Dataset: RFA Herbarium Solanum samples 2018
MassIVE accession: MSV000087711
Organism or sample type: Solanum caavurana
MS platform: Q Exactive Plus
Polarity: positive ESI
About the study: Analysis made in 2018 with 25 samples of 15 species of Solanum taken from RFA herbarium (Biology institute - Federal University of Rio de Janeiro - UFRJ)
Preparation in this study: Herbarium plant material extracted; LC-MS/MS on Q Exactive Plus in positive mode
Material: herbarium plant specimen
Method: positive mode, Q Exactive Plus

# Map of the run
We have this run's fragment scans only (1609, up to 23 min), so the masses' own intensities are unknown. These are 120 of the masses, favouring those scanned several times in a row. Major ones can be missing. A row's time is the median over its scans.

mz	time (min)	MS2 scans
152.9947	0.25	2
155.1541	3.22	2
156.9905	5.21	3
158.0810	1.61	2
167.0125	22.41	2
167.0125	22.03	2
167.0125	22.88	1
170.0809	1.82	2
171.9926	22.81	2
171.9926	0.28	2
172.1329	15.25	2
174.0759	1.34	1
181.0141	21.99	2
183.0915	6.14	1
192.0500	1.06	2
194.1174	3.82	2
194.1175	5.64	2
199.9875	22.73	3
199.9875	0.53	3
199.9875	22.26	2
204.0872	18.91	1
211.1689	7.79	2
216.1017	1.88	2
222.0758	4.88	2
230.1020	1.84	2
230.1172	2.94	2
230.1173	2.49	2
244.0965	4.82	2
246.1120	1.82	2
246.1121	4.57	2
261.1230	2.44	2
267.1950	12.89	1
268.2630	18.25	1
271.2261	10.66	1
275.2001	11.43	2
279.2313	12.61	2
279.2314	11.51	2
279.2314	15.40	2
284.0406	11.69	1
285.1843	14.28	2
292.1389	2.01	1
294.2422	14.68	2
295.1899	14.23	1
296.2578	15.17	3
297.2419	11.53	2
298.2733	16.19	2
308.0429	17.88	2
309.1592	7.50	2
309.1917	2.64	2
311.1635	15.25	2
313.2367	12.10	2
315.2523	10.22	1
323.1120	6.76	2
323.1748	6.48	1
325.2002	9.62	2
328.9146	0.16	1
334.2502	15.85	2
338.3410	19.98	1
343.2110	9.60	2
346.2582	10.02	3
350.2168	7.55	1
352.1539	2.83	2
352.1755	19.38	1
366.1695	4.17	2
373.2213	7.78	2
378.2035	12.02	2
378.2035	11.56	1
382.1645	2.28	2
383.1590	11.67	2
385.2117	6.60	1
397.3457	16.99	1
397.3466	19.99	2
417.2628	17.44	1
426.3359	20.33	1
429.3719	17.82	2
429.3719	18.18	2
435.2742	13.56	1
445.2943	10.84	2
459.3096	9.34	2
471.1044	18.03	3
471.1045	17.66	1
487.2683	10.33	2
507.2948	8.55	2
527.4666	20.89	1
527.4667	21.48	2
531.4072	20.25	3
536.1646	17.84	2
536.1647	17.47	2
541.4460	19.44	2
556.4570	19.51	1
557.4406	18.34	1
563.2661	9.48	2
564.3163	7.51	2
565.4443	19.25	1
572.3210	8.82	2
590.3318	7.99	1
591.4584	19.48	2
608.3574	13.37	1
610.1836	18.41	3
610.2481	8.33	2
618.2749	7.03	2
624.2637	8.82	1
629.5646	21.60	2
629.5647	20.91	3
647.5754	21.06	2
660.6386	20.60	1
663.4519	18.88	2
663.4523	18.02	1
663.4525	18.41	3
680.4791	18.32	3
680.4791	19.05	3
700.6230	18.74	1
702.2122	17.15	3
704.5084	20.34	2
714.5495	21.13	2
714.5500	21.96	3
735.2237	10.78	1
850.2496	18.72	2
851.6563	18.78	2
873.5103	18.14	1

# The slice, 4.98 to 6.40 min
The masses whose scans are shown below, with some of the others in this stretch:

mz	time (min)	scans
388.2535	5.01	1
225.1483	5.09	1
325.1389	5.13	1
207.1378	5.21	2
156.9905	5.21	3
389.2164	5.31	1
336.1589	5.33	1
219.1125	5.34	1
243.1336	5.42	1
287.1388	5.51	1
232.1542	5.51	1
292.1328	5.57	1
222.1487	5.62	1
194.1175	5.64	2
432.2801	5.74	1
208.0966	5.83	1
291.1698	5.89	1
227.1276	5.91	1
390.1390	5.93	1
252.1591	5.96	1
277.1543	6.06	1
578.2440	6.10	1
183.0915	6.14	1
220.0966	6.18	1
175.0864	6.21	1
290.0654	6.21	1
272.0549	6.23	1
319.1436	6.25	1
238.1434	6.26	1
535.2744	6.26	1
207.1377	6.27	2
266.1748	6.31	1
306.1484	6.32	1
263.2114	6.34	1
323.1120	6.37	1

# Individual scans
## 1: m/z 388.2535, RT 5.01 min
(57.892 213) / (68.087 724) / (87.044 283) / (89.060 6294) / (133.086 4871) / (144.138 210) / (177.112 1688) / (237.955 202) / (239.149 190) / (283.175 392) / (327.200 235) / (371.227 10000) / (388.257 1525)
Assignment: C16H34O9, seen as [M+NH4]+; assigned to Octaethylene glycol, OCCOCCOCCOCCOCCOCCOCCOCCO. Estimated probability 0.92.
Ranked candidates for C16H34O9 [M+NH4]+:
  Octaethylene glycol, OCCOCCOCCOCCOCCOCCOCCOCCO 0.92
  none of these 0.08
Peaks:
  388.257 = precursor
  371.227 = C16H35O9+ (loss of NH3)
  177.112 = C8H17O4+ from *CCOCCOCCOCCO
  133.086 = C6H13O3+ from *CCOCCOCCO
  89.060 = C4H9O2+ from *CCOCCO

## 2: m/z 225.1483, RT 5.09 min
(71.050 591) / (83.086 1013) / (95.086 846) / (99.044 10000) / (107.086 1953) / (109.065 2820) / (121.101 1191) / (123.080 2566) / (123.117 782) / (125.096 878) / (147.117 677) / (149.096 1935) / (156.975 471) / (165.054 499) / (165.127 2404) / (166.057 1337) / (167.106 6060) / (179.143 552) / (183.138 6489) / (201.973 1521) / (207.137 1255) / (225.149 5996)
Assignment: Ion formula C13H21O3+; adduct and structure open. Estimated probability 1.00.
Peaks:
  225.149 = precursor
  207.137 = C13H19O2+ (loss of H2O)
  183.138 = C11H19O2+ (loss of C2H2O)
  179.143 = C12H19O+ (loss of CH2O2)
  167.106 = C10H15O2+ (loss of C3H6O)
  165.127 = C11H17O+ (loss of C2H4O2)
  149.096 = C10H13O+ (loss of C3H8O2)
  147.117 = C11H15+ (loss of C2H6O3)
  125.096 = C8H13O+
  123.117 = C9H15+
  123.080 = C8H11O+
  121.101 = C9H13+
  109.065 = C7H9O+
  107.086 = C8H11+
  99.044 = C5H7O2+
  95.086 = C7H11+
  83.086 = C6H11+
  71.050 = C4H7O+

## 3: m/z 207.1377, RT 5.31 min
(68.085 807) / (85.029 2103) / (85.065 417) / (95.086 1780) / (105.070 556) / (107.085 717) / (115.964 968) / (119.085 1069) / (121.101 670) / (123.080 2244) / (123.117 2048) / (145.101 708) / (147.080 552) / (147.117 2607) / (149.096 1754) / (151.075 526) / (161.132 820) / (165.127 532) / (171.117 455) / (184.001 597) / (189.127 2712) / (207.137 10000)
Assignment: Ion formula C13H19O2+; adduct and structure open. Estimated probability 1.00.
Peaks:
  207.137 = precursor
  189.127 = C13H17O+ (loss of H2O)
  171.117 = C13H15+ (loss of 2 H2O)
  165.127 = C11H17O+ (loss of C2H2O)
  161.132 = C12H17+ (loss of CH2O2)
  151.075 = C9H11O2+ (loss of C4H8)
  149.096 = C10H13O+ (loss of C3H6O)
  147.117 = C11H15+ (loss of C2H4O2)
  147.080 = C10H11O+ (loss of C3H8O)
  145.101 = C11H13+ (loss of C2H6O2)
  123.117 = C9H15+ (loss of C4H4O2)
  123.080 = C8H11O+ (loss of C5H8O)
  121.101 = C9H13+ (loss of C4H6O2)
  119.085 = C9H11+ (loss of C4H8O2)
  107.085 = C8H11+
  105.070 = C8H9+
  95.086 = C7H11+
  85.065 = C5H9O+
  85.029 = C4H5O2+

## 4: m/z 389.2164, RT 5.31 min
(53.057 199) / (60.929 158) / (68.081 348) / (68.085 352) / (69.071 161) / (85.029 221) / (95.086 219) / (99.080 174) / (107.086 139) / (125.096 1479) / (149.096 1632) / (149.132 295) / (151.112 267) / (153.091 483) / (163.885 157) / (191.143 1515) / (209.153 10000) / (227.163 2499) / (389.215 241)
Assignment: C19H33O8+; most likely C19H32O8 as [M+H]+. No structure assigned. Estimated probability 0.79.
Peaks:
  389.215 = precursor
  227.163 = C13H23O3+
  209.153 = C13H21O2+
  191.143 = C13H19O+
  153.091 = C9H13O2+
  149.096 = C10H13O+
  125.096 = C8H13O+

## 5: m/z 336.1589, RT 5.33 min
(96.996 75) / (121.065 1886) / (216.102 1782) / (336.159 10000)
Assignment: C21H22NO3+; most likely C21H21NO3 as [M+H]+. No structure assigned. Estimated probability 0.84.
Peaks:
  336.159 = precursor
  216.102 = C13H14NO2+
  121.065 = C8H9O+

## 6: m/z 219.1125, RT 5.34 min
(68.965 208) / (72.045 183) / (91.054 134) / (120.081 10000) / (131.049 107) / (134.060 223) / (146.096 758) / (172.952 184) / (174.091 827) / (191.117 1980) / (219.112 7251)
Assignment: Ion formula C12H15N2O2+; adduct and structure open. Estimated probability 1.00.
Ranked candidates for C12H14N2O2 [M+H]+:
  Cyclo(L-Phe-Ala), CC1NC(=O)C(Cc2ccccc2)NC1=O 0.46
  none of these 0.54
Peaks:
  219.112 = precursor
  191.117 = C11H15N2O+ (loss of CO)
  174.091 = C11H12NO+ (loss of CH3NO)
  146.096 = C10H12N+ (loss of C2H3NO2)
  120.081 = C8H10N+ (loss of C4H5NO2)

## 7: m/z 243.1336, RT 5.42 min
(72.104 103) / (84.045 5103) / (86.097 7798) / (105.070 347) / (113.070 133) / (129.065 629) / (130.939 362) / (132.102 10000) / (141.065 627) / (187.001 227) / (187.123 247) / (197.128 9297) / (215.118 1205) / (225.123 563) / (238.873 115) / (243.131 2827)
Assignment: C11H19N2O4+; most likely C11H18N2O4 as [M+H]+. No structure assigned. Estimated probability 0.82. Class: Carboxylic acids and derivatives.
Ranked candidates for C11H18N2O4 [M+H]+:
  3-(5-butan-2-yl-3,6-dioxopiperazin-2-yl)propanoic acid, CCC(C)C1NC(=O)C(CCC(=O)O)NC1=O 0.05
  PyroglutamylIsoleucine, CCC(C)C(NC(=O)C1CCC(=O)N1)C(=O)O 0.05
  Pyroglutamylleucine, CC(C)CC(NC(=O)C1CCC(=O)N1)C(=O)O 0.05
  none of these 0.85
Peaks:
  243.131 = precursor
  225.123 = C11H17N2O3+ (loss of H2O)
  197.128 = C10H17N2O2+ (loss of CH2O2)
  141.065 = C6H9N2O2+
  132.102 = C6H14NO2+
  129.065 = C5H9N2O2+
  86.097 = C5H12N+
  84.045 = C4H6NO+

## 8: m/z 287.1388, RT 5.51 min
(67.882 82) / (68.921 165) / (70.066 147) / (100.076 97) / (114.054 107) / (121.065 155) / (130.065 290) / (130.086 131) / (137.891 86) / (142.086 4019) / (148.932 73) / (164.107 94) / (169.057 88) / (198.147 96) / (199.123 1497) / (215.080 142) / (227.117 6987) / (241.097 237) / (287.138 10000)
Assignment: C16H19N2O3+; most likely C16H18N2O3 as [M+H]+. No structure assigned. Estimated probability 0.97.
Peaks:
  287.138 = precursor
  227.117 = C14H15N2O+ (loss of C2H4O2)
  199.123 = C13H15N2+ (loss of C3H4O3)
  142.086 = C7H12NO2+
  130.065 = C9H8N+

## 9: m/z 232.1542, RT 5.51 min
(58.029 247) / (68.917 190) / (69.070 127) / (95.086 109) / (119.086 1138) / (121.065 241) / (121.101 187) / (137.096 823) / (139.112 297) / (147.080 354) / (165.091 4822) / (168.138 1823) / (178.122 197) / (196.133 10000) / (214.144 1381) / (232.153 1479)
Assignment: Ion formula C11H22NO4+; adduct and structure open. Estimated probability 0.98.
Peaks:
  232.153 = precursor
  214.144 = C11H20NO3+ (loss of H2O)
  196.133 = C11H18NO2+ (loss of 2 H2O)
  168.138 = C10H18NO+ (loss of CH2O2 + H2O)
  165.091 = C10H13O2+
  137.096 = C9H13O+
  119.086 = C9H11+

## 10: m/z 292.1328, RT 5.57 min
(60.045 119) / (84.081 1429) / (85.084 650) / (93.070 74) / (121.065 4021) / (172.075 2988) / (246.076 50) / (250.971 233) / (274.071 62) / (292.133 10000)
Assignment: C19H18NO2+ fits the precursor's mass; [M+H]+ of C19H17NO2. Structure not assigned.
Peaks:
  292.133 = precursor
  172.075 = C11H10NO+
  121.065 = C8H9O+
  84.081 = C5H10N+

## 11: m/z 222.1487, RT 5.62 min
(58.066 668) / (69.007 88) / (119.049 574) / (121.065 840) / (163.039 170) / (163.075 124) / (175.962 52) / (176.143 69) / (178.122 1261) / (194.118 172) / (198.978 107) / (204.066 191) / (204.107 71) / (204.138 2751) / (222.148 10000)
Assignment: Ion formula C13H20NO2+; adduct and structure open. Estimated probability 0.99.
Peaks:
  222.148 = precursor
  204.138 = C13H18NO+ (loss of H2O)
  194.118 = C11H16NO2+ (loss of C2H4)
  178.122 = C11H16NO+ (loss of C2H4O)
  163.075 = C10H11O2+ (loss of C3H9N)
  121.065 = C8H9O+
  119.049 = C8H7O+
  58.066 = C3H8N+

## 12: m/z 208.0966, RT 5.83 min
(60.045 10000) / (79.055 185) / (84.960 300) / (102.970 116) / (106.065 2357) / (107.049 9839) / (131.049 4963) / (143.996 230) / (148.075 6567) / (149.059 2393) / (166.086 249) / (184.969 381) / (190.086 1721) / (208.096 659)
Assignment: Tentatively 3-acetamido-3-phenylpropanoic acid, CC(=O)NC(CC(=O)O)c1ccccc1 (C11H13NO3, [M+H]+). Estimated probability 0.64.
Ranked candidates for C11H13NO3 [M+H]+:
  3-acetamido-3-phenylpropanoic acid, CC(=O)NC(CC(=O)O)c1ccccc1 0.64
  none of these 0.36
Peaks:
  208.096 = precursor
  190.086 = C11H12NO2+ (loss of H2O)
  149.059 = C9H9O2+ (loss of C2H5NO)
  148.075 = C9H10NO+ (loss of C2H4O2)
  131.049 = C9H7O+ (loss of C2H7NO2)
  107.049 = C7H7O+
  106.065 = C7H8N+
  60.045 = C2H6NO+

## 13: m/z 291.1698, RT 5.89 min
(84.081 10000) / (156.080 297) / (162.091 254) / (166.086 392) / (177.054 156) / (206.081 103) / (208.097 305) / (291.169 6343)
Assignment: C16H23N2O3+; most likely C16H22N2O3 as [M+H]+. No structure assigned. Estimated probability 0.92.
Peaks:
  291.169 = precursor
  84.081 = C5H10N+

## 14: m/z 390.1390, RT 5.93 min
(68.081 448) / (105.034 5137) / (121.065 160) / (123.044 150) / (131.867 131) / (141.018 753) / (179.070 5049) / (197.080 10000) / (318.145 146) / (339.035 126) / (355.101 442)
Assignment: C16H24NO10+; most likely C16H20O10 as [M+NH4]+. No structure assigned. Estimated probability 0.98. Class: Organooxygen compounds.
Peaks:
  355.101 = C16H19O9+ (loss of H2O + NH3)
  197.080 = C10H13O4+
  179.070 = C10H11O3+
  141.018 = C6H5O4+
  105.034 = C7H5O+

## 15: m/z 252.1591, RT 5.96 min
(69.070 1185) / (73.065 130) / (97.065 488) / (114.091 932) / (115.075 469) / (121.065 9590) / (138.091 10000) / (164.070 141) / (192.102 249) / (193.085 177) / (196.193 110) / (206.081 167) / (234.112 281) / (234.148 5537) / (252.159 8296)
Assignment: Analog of 3-hydroxynonanoyl tyramine (CCCCCCC(O)CC(=O)NCCc1ccc(O)cc1); mass difference -42.0470, -C3H6. So [M+H]+ of C14H21NO3. Probably C3H6 fewer (shorter chain); the site is not known. The link is tentative.
Peaks:
  252.159 = precursor
  234.148 = C14H20NO2+ (loss of H2O)
  164.070 = C9H10NO2+ (loss of C5H12O)
  138.091 = C8H12NO+
  121.065 = C8H9O+
  114.091 = C6H12NO+
  97.065 = C6H9O+
  69.070 = C5H9+

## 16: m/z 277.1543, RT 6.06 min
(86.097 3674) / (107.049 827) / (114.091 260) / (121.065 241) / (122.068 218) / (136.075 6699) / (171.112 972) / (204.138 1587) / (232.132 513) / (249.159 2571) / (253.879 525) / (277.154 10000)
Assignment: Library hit: Cyclo(Tyr-Leu); C15H20N2O3; [M+H]+; CC(C)CC1NC(=O)C(Cc2ccc(O)cc2)NC1=O. Stereochemistry is not determined.
Peaks:
  277.154 = precursor
  249.159 = C14H21N2O2+ (loss of CO)
  232.132 = C14H18NO2+ (loss of CH3NO)
  171.112 = C8H15N2O2+
  136.075 = C8H10NO+
  107.049 = C7H7O+
  86.097 = C5H12N+

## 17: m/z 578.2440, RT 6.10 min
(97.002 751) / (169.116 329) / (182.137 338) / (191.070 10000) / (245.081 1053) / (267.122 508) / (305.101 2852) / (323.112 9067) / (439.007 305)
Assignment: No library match. Ranked ion formulas (unconfirmed): C25H40NO14+, score 0.66; C26H44NO9S2+, score 0.28. Top candidate: [M+NH4]+ of C25H36O14. If C25H40NO14+: fragment formulas: 323.112 C16H19O7+, 305.101 C16H17O6+, 267.122 C14H19O5+, 245.081 C14H13O4+, 191.070 C11H11O3+.

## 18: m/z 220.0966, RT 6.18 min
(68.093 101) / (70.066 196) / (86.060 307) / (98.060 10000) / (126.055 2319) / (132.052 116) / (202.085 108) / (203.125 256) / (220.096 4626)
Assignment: Ion formula C12H14NO3+; adduct and structure open. Estimated probability 0.99.
Peaks:
  220.096 = precursor
  126.055 = C6H8NO2+ (loss of C6H6O)
  98.060 = C5H8NO+

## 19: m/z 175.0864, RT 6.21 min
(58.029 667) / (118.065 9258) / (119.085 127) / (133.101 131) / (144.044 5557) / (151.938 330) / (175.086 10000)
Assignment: C10H11N2O+; most likely C10H10N2O as [M+H]+. No structure assigned. Estimated probability 0.97.
Ranked candidates for C10H10N2O [M+H]+:
  N-methyl-1H-indole-2-carboxamide, CNC(=O)c1cc2ccccc2[nH]1 0.44
  none of these 0.56
Peaks:
  175.086 = precursor
  144.044 = C9H6NO+ (loss of CH5N)
  118.065 = C8H8N+ (loss of C2H3NO)
  58.029 = C2H4NO+

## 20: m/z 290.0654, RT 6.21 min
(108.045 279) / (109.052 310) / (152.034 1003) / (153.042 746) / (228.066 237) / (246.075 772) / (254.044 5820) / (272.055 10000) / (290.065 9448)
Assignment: C14H12NO6+; most likely C14H11NO6 as [M+H]+. No structure assigned. Estimated probability 0.98.
Ranked candidates for C14H11NO6 [M+H]+:
  5-(3-carboxy-4-hydroxyanilino)-2-hydroxybenzoic acid, O=C(O)c1cc(Nc2ccc(O)c(C(=O)O)c2)ccc1O 0.39
  3-(5-carboxy-2-hydroxyanilino)-4-hydroxybenzoic acid, O=C(O)c1ccc(O)c(Nc2cc(C(=O)O)ccc2O)c1 0.05
  none of these 0.56
Peaks:
  290.065 = precursor
  272.055 = C14H10NO5+ (loss of H2O)
  254.044 = C14H8NO4+ (loss of 2 H2O)
  246.075 = C13H12NO4+ (loss of CO2)
  152.034 = C7H6NO3+

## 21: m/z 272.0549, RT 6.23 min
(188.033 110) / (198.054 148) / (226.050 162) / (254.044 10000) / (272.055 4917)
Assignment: Comes out with scan 20, and the two masses fit one molecule, C14H11NO6, as [M+H]+ there and [M+H-H2O]+ here. That would make the ion C14H10NO5+.
Peaks:
  272.055 = precursor
  254.044 = C14H8NO4+ (loss of H2O)

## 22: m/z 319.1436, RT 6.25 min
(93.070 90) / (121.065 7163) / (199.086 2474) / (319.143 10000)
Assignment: C20H19N2O2+; most likely C20H18N2O2 as [M+H]+. No structure assigned. Estimated probability 0.90.
Peaks:
  319.143 = precursor
  199.086 = C12H11N2O+
  121.065 = C8H9O+

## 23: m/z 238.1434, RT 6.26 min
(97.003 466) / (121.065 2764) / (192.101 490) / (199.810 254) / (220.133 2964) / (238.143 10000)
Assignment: C13H20NO3+; most likely C13H19NO3 as [M+H]+. No structure assigned. Estimated probability 0.90.
Peaks:
  238.143 = precursor
  220.133 = C13H18NO2+ (loss of H2O)
  192.101 = C11H14NO2+ (loss of C2H6O)
  121.065 = C8H9O+

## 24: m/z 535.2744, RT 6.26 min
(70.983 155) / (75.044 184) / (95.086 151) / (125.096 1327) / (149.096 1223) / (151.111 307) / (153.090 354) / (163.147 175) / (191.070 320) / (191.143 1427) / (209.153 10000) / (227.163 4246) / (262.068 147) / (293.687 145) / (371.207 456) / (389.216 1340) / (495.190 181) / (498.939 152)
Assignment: C25H43O12+; most likely C25H42O12 as [M+H]+. No structure assigned. Estimated probability 0.96. Class: Fatty Acyls.
Ranked candidates for C25H42O12 [M+H]+:
  7,8-Dihydrovomifoliol 9-[rhamnosyl-(1->6)-glucoside], CC1=CC(=O)CC(C)(C)C1(O)CCC(C)OC1OC(COC2OC(C)C(O)C(O)C2O)C(O)C(O)C1O 0.06
  CC1=CC(=O)C(O)C(C)(C)C1CCC(C)OC1OC(COC2OC(C)C(O)C(O)C2O)C(O)C(O)C1O 0.05
  none of these 0.89
Peaks:
  389.216 = C19H33O8+
  371.207 = C19H31O7+
  227.163 = C13H23O3+
  209.153 = C13H21O2+
  191.143 = C13H19O+
  149.096 = C10H13O+
  125.096 = C8H13O+

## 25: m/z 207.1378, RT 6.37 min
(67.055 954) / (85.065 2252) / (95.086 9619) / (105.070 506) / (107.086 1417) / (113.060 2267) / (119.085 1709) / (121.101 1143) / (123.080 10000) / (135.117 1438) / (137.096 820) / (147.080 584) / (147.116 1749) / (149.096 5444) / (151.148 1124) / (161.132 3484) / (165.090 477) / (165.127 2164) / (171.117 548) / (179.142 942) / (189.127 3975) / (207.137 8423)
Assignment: Ion formula C13H19O2+; adduct and structure open. Estimated probability 1.00.
Peaks:
  207.137 = precursor
  189.127 = C13H17O+ (loss of H2O)
  179.142 = C12H19O+ (loss of CO)
  171.117 = C13H15+ (loss of 2 H2O)
  165.127 = C11H17O+ (loss of C2H2O)
  165.090 = C10H13O2+ (loss of C3H6)
  161.132 = C12H17+ (loss of CH2O2)
  151.148 = C11H19+ (loss of C2O2)
  149.096 = C10H13O+ (loss of C3H6O)
  147.116 = C11H15+ (loss of C2H4O2)
  147.080 = C10H11O+ (loss of C3H8O)
  137.096 = C9H13O+ (loss of C4H6O)
  135.117 = C10H15+ (loss of C3H4O2)
  123.080 = C8H11O+ (loss of C5H8O)
  121.101 = C9H13+ (loss of C4H6O2)
  119.085 = C9H11+ (loss of C4H8O2)
  113.060 = C6H9O2+ (loss of C7H10)
  107.086 = C8H11+
  105.070 = C8H9+
  95.086 = C7H11+
  85.065 = C5H9O+
  67.055 = C5H7+

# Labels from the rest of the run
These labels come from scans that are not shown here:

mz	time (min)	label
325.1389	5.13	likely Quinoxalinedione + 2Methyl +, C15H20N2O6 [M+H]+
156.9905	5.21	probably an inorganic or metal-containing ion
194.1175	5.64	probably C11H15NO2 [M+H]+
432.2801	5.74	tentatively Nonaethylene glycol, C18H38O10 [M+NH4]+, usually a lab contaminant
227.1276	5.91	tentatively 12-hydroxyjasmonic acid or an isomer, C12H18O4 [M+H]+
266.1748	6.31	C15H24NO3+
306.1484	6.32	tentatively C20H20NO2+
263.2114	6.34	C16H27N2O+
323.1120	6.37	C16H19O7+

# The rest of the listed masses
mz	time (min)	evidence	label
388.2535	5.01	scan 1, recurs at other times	Octaethylene glycol, C16H34O9 [M+NH4]+, usually a lab contaminant (perhaps background, or a peak's tail)
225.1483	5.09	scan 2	C13H21O3+
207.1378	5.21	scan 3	C13H19O2+
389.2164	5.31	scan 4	probably C19H32O8 [M+H]+
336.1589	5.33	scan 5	probably C21H21NO3 [M+H]+
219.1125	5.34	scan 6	C12H15N2O2+
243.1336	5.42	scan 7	probably C11H18N2O4 [M+H]+
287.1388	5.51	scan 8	probably C16H18N2O3 [M+H]+
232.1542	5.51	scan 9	C11H22NO4+
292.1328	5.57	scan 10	probably C19H17NO2 [M+H]+
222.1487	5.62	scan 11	C13H20NO2+
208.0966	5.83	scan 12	tentatively 3-acetamido-3-phenylpropanoic acid, C11H13NO3 [M+H]+
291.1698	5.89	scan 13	probably C16H22N2O3 [M+H]+
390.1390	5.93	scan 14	probably C16H20O10 [M+NH4]+
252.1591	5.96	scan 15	probably C14H21NO3 [M+H]+
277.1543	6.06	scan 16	putatively Cyclo(Tyr-Leu) or an isomer, C15H20N2O3 [M+H]+
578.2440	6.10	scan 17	unassigned
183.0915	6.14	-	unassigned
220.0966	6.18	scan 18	C12H14NO3+
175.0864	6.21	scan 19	probably C10H10N2O [M+H]+
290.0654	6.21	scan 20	probably C14H11NO6 [M+H]+
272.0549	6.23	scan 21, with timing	probably [M+H-H2O]+ of the molecule that gives 290.0654 (C14H11NO6)
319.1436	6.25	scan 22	probably C20H18N2O2 [M+H]+
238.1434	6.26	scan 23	probably C13H19NO3 [M+H]+
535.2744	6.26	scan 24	probably C25H42O12 [M+H]+
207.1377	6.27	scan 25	C13H19O2+

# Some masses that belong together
- At 6.21 min, 2 masses probably come from one molecule, C14H11NO6: 290.0654 [M+H]+ and 272.0549 [M+H-H2O]+.